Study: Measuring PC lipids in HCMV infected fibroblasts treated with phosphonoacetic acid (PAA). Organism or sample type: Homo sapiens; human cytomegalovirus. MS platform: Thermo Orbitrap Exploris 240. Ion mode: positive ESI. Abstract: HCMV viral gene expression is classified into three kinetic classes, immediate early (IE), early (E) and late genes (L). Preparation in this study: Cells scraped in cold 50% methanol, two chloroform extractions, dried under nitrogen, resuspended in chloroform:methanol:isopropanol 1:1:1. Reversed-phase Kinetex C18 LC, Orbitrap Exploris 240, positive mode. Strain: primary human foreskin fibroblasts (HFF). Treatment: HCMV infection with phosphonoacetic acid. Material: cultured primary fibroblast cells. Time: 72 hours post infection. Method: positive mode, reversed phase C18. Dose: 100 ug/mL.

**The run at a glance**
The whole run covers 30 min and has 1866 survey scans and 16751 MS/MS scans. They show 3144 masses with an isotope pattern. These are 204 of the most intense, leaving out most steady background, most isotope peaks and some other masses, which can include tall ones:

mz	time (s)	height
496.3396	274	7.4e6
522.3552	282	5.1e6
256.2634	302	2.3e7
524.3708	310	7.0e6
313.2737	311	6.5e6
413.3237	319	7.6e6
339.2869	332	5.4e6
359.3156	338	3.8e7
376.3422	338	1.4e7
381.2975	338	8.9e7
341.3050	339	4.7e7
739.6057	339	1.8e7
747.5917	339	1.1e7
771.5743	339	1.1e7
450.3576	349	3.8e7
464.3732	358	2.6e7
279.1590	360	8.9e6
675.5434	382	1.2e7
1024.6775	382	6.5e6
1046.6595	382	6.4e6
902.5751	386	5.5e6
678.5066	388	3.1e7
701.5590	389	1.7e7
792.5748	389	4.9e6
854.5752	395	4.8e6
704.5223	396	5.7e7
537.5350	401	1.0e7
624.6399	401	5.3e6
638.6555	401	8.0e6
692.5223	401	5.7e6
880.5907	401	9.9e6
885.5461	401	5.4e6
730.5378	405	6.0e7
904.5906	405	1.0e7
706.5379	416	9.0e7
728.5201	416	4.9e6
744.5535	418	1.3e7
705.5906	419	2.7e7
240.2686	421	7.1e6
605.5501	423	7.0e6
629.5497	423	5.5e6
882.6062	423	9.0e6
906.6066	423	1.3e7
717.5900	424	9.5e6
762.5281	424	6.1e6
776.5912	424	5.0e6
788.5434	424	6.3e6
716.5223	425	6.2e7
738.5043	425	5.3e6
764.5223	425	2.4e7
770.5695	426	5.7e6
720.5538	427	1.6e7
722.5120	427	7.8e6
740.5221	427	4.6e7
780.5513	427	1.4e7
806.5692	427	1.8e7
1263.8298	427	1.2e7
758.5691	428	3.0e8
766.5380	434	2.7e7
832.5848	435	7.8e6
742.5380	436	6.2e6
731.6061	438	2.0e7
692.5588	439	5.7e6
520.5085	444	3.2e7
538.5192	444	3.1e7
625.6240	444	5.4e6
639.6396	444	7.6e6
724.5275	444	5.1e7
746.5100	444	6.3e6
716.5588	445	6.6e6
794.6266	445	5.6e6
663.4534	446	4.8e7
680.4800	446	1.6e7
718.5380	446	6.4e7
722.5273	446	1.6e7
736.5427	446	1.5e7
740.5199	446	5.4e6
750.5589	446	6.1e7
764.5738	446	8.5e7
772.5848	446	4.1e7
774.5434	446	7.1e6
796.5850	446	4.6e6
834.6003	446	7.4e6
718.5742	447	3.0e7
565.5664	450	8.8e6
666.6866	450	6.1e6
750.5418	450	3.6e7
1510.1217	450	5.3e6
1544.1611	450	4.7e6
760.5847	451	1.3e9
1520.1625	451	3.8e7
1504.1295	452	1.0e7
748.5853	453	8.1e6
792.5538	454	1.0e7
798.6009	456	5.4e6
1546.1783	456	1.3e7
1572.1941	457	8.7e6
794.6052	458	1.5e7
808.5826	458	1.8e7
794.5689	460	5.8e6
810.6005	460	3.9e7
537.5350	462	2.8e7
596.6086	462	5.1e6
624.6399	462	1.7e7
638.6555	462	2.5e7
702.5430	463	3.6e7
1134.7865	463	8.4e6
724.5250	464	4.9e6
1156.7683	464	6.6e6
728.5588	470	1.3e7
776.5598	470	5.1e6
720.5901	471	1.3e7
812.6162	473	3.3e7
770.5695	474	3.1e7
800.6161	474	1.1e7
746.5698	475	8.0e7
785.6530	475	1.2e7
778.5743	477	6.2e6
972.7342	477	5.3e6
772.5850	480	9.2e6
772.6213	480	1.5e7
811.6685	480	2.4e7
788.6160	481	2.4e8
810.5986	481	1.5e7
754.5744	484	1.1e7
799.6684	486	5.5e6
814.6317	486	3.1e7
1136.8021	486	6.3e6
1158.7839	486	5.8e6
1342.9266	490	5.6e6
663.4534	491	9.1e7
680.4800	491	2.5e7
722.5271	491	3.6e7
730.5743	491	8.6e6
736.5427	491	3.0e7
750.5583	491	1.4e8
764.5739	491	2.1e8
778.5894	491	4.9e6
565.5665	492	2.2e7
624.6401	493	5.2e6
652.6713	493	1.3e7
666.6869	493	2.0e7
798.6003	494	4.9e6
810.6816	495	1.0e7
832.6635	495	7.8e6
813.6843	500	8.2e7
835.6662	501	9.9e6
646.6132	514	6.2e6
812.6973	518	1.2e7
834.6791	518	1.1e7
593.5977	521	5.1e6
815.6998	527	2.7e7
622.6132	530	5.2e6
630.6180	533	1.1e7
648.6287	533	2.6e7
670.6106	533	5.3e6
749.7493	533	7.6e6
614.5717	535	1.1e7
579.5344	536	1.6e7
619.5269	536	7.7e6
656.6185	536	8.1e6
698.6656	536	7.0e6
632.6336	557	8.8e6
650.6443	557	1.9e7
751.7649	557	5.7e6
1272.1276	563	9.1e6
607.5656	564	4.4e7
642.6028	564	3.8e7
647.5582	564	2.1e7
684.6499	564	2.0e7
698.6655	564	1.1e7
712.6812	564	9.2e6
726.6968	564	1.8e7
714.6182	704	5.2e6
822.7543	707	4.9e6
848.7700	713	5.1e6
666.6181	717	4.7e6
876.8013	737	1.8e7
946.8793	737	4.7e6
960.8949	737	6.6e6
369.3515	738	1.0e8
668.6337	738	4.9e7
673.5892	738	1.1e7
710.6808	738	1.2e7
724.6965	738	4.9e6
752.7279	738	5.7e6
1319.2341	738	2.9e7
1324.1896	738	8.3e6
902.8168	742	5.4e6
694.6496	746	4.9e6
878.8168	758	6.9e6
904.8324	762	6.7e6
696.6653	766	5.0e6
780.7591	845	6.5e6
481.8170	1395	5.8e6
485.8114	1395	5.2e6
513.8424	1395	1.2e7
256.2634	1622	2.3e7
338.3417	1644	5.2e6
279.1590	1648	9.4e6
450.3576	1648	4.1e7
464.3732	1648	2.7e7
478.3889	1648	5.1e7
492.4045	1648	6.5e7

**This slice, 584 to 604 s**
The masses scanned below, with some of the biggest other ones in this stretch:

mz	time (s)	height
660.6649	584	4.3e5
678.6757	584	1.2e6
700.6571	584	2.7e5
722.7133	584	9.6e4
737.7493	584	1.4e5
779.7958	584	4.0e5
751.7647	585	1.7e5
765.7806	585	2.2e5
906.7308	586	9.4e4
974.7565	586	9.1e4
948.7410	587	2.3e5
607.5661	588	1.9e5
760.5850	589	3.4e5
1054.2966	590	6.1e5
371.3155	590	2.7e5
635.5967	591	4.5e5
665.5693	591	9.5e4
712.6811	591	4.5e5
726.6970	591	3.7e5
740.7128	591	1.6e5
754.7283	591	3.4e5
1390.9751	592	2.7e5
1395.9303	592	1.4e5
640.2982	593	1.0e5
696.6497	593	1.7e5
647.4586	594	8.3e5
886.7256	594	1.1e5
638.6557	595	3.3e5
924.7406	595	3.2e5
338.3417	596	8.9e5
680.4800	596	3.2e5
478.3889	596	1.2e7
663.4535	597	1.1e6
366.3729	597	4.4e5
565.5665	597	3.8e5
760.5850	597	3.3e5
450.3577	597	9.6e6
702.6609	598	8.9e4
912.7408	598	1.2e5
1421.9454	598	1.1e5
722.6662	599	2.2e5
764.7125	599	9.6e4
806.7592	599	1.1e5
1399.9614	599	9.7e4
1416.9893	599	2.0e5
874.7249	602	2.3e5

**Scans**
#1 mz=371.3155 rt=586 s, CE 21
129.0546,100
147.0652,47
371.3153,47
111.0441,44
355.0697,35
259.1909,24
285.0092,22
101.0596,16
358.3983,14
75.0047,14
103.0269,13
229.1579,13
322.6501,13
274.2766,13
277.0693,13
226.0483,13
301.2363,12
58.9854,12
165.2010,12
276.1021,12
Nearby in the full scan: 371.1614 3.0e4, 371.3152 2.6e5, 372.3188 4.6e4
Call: [M+H]+ of C22H42O4, probably Di(2-ethylhexyl) adipate, CCCCC(CC)COC(=O)CCCCC(=O)OCC(CC)CCCC. A better scan would help confirm this. (p = 0.84).
Peak formulas, by exact mass: 101.0596: C5H9O2+; 111.0441: C6H7O2+; 129.0546: C6H9O3+; 147.0652: C6H11O4+; 259.1909: C14H27O4+ (piece *OC(=O)CCCCC(=O)OCC(CC)CCCC); 301.2363: C17H33O4+ loss of C5H10; 371.3153: precursor
Possible structures for C22H42O4 [M+H]+ (probability): Di(2-ethylhexyl) adipate, CCCCC(CC)COC(=O)CCCCC(=O)OCC(CC)CCCC: 0.84; Dioctyl adipate, CCCCCCCCOC(=O)CCCCC(=O)OCCCCCCCC: 0.03; something else: 0.13

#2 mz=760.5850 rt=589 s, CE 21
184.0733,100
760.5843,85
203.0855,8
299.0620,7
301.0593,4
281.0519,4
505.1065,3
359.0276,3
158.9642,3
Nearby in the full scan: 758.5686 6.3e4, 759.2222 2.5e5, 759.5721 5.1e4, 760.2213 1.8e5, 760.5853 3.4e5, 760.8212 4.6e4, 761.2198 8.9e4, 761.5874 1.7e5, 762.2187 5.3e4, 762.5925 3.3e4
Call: Level 3: PC 34:1 | C42H82NO8P | [M+H]+. Sum composition; the individual chains are not resolved.
Peak formulas, by exact mass: 184.0733: C5H15NO4P+; 203.0855: C16H11+; 760.5843: precursor

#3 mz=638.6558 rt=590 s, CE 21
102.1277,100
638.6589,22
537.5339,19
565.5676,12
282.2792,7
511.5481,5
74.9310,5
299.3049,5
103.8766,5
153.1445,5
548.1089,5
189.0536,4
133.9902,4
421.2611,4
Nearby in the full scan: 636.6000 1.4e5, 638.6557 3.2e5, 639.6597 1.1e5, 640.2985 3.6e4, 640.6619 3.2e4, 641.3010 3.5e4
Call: Ranked ion formulas (unconfirmed): C40H84N3O2+, score 0.49.

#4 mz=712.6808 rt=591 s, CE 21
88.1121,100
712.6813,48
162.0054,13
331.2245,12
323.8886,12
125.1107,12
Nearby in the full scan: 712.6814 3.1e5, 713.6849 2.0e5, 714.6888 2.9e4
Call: Ranked ion formulas (unconfirmed): C44H90NO5+, score 0.25.

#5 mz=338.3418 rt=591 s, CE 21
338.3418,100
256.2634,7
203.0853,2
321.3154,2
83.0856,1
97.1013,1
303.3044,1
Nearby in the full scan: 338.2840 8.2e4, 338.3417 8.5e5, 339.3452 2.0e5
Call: C22H44NO+; most likely C22H43NO as [M+H]+. No structure assigned. (p = 0.74).
Peak formulas, by exact mass: 83.0856: C6H11+; 97.1013: C7H13+; 256.2634: C16H34NO+ loss of C6H10; 303.3044: C22H39+ loss of H2O + NH3; 321.3154: C22H41O+ loss of NH3; 338.3418: precursor
Possible structures for C22H43NO [M+H]+ (probability): N-cyclohexylhexadecanamide, CCCCCCCCCCCCCCCC(=O)NC1CCCCC1: 0.11; something else: 0.89

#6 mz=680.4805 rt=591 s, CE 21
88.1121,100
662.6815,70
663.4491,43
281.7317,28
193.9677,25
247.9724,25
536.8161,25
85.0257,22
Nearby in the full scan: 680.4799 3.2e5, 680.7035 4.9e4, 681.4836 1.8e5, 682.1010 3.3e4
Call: Ion formula C42H67NO4P+; adduct and structure open. This ion alone may not settle the call.

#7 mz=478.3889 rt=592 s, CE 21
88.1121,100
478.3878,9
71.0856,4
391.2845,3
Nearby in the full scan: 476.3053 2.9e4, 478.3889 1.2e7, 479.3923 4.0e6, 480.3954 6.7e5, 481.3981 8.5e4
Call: Best ion formula, uncertain: C29H52NO4+. (p = 0.78).
Peak formulas, by exact mass: 71.0856: C5H11+; 88.1121: C5H14N+; 478.3878: precursor

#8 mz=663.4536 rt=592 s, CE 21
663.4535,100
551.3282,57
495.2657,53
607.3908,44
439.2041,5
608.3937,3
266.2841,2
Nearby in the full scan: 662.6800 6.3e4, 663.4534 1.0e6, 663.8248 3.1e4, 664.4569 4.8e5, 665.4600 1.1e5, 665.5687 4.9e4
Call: [M+H]+ of C42H63O4P, probably Tris(2,4-di-tert-butylphenyl)phosphate, CC(C)(C)c1ccc(OP(=O)(Oc2ccc(C(C)(C)C)cc2C(C)(C)C)Oc2ccc(C(C)(C)C)cc2C(C)(C)C)c(C(C)(C)C)c1. (p = 0.81).
Peak formulas, by exact mass: 439.2041: C26H32O4P+; 495.2657: C30H40O4P+; 551.3282: C34H48O4P+; 607.3908: C38H56O4P+ loss of C4H8; 663.4535: precursor
Possible structures for C42H63O4P [M+H]+ (probability): Tris(2,4-di-tert-butylphenyl)phosphate, CC(C)(C)c1ccc(OP(=O)(Oc2ccc(C(C)(C)C)cc2C(C)(C)C)Oc2ccc(C(C)(C)C)cc2C(C)(C)C)c(C(C)(C)C)c1: 0.81; something else: 0.19

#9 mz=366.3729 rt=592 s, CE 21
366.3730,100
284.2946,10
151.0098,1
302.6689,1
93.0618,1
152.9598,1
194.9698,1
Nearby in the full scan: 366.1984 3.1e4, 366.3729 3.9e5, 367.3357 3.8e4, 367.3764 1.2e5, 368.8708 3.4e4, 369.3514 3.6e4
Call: Best ion formula, uncertain: C24H48NO+. (p = 0.74).
Peak formulas, by exact mass: 284.2946: C18H38NO+ loss of C6H10; 366.3730: precursor

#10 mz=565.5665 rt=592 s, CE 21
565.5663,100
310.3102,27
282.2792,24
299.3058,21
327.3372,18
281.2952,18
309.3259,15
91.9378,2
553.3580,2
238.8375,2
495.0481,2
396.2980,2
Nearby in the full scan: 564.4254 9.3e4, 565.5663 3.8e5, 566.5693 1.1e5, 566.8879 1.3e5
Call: Ion formula C36H73N2O2+; adduct and structure open. (p = 1.00). Class: Fatty Acyls.
Peak formulas, by exact mass: 281.2952: C18H37N2+; 282.2792: C18H36NO+; 299.3058: C18H39N2O+; 309.3259: C20H41N2+; 310.3102: C20H40NO+; 327.3372: C20H43N2O+; 565.5663: precursor

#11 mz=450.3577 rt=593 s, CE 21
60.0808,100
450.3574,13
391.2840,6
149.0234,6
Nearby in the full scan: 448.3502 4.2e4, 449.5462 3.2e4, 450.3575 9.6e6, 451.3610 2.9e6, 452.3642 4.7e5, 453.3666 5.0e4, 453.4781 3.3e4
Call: Ion formula C27H48NO4+; adduct and structure open. (p = 0.97).
Peak formulas, by exact mass: 60.0808: C3H10N+; 149.0234: C8H5O3+; 391.2840: C24H39O4+ loss of C3H9N; 450.3574: precursor

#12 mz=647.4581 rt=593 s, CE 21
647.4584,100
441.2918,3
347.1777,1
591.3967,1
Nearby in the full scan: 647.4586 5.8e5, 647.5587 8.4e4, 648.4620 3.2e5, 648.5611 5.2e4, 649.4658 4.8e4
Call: C42H64O3P+; most likely C42H63O3P as [M+H]+. No structure assigned. (p = 0.96).
Peak formulas, by exact mass: 347.1777: C20H28O3P+; 591.3967: C38H56O3P+ loss of C4H8; 647.4584: precursor
Possible structures for C42H63O3P [M+H]+ (probability): Irgafos 168, CC(C)(C)c1ccc(OP(Oc2ccc(C(C)(C)C)cc2C(C)(C)C)Oc2ccc(C(C)(C)C)cc2C(C)(C)C)c(C(C)(C)C)c1: 0.44; tris(3,5-ditert-butylphenyl) phosphite, CC(C)(C)c1cc(OP(Oc2cc(C(C)(C)C)cc(C(C)(C)C)c2)Oc2cc(C(C)(C)C)cc(C(C)(C)C)c2)cc(C(C)(C)C)c1: 0.03; something else: 0.53

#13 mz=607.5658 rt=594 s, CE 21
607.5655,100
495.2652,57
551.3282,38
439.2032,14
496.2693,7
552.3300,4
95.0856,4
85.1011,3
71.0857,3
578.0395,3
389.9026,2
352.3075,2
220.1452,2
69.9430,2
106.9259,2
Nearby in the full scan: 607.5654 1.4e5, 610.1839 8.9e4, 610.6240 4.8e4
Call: Unknown.

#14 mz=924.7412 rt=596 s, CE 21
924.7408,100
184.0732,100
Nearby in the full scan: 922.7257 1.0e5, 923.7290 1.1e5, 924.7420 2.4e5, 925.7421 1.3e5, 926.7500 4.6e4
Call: [M+H]+ of PC 46:3, C54H102NO8P (rule-based lipid annotation).
Peak formulas, by exact mass: 184.0732: C5H15NO4P+; 924.7408: precursor

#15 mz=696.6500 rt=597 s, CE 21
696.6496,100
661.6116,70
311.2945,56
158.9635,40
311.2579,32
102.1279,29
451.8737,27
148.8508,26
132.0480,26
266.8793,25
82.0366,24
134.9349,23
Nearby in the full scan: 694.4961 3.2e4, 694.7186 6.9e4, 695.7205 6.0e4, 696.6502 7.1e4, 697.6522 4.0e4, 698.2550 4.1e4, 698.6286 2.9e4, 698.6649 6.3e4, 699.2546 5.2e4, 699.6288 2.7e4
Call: Best ion formula, uncertain: C43H86NO5+.

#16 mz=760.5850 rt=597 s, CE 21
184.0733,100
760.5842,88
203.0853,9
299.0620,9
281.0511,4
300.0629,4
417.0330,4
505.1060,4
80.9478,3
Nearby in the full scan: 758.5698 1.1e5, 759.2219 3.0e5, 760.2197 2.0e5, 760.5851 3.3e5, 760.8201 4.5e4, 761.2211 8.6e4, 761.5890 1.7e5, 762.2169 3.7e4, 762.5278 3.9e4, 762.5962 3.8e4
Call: C42H83NO8P+; most likely C42H82NO8P as [M+H]+. No structure assigned. (p = 0.95). Class: Glycerophospholipids.
Peak formulas, by exact mass: 184.0733: C5H15NO4P+; 203.0853: C16H11+; 760.5842: precursor

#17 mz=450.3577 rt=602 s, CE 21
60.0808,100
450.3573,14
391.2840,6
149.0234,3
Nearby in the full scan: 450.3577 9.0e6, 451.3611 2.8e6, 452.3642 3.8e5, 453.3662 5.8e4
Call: Ion formula C27H48NO4+; adduct and structure open. (p = 0.97).
Peak formulas, by exact mass: 60.0808: C3H10N+; 391.2840: C24H39O4+ loss of C3H9N; 450.3573: precursor

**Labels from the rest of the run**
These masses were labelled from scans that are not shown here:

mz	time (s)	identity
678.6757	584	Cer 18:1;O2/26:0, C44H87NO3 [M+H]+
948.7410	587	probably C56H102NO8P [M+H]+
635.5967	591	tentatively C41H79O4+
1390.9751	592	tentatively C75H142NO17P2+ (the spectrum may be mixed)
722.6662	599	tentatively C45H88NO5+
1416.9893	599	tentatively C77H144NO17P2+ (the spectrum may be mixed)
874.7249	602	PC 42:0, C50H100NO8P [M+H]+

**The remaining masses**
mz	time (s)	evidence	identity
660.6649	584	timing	probably [M+H-H2O]+ of the molecule that gives 678.6757 (Cer 18:1;O2/26:0)
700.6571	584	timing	probably [M+Na]+ of the molecule that gives 678.6757 (Cer 18:1;O2/26:0)
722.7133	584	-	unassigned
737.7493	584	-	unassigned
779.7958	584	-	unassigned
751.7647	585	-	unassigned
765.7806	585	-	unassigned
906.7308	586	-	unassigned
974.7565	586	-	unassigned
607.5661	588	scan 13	unassigned
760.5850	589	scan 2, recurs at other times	PC 34:1, C42H82NO8P [M+H]+ (perhaps background, or a peak's tail)
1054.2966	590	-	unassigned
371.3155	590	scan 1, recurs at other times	likely Di(2-ethylhexyl) adipate, C22H42O4 [M+H]+, usually a lab contaminant (perhaps background, or a peak's tail)
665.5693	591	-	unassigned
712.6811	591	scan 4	unassigned
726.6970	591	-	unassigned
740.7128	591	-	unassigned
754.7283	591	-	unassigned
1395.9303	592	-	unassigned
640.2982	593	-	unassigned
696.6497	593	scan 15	tentatively C43H86NO5+
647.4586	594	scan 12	probably C42H63O3P [M+H]+
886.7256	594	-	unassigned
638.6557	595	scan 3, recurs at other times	unassigned (perhaps background, or a peak's tail)
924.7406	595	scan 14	PC 46:3, C54H102NO8P [M+H]+
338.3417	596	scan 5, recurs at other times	probably C22H43NO [M+H]+ (perhaps background, or a peak's tail)
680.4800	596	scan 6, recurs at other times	probably C42H67NO4P+ (perhaps background, or a peak's tail)
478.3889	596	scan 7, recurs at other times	tentatively C29H52NO4+ (perhaps background, or a peak's tail)
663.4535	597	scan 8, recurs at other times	likely Tris(2,4-di-tert-butylphenyl)phosphate, C42H63O4P [M+H]+, usually a lab contaminant (perhaps background, or a peak's tail)
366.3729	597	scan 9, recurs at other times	tentatively C24H48NO+ (perhaps background, or a peak's tail)
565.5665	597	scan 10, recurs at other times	C36H73N2O2+ (perhaps background, or a peak's tail)
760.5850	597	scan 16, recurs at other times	probably C42H82NO8P [M+H]+ (perhaps background, or a peak's tail)
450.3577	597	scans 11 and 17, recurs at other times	C27H48NO4+ (perhaps background, or a peak's tail)
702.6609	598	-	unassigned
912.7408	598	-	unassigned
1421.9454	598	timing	probably [M+Na]+ of the molecule that gives 1416.9893 (tentatively C77H140O17P2)
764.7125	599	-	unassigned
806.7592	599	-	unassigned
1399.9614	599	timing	probably [M+H]+ of the molecule that gives 1416.9893 (tentatively C77H140O17P2)

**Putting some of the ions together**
- At 584 s, 3 masses probably come from one molecule, Cer 18:1;O2/26:0 (C44H87NO3): 678.6757 [M+H]+, 700.6571 [M+Na]+ and 660.6649 [M+H-H2O]+.
- At 599 s, 3 masses probably come from one molecule, C77H140O17P2: 1416.9893 [M+NH4]+, 1399.9614 [M+H]+ and 1421.9454 [M+Na]+.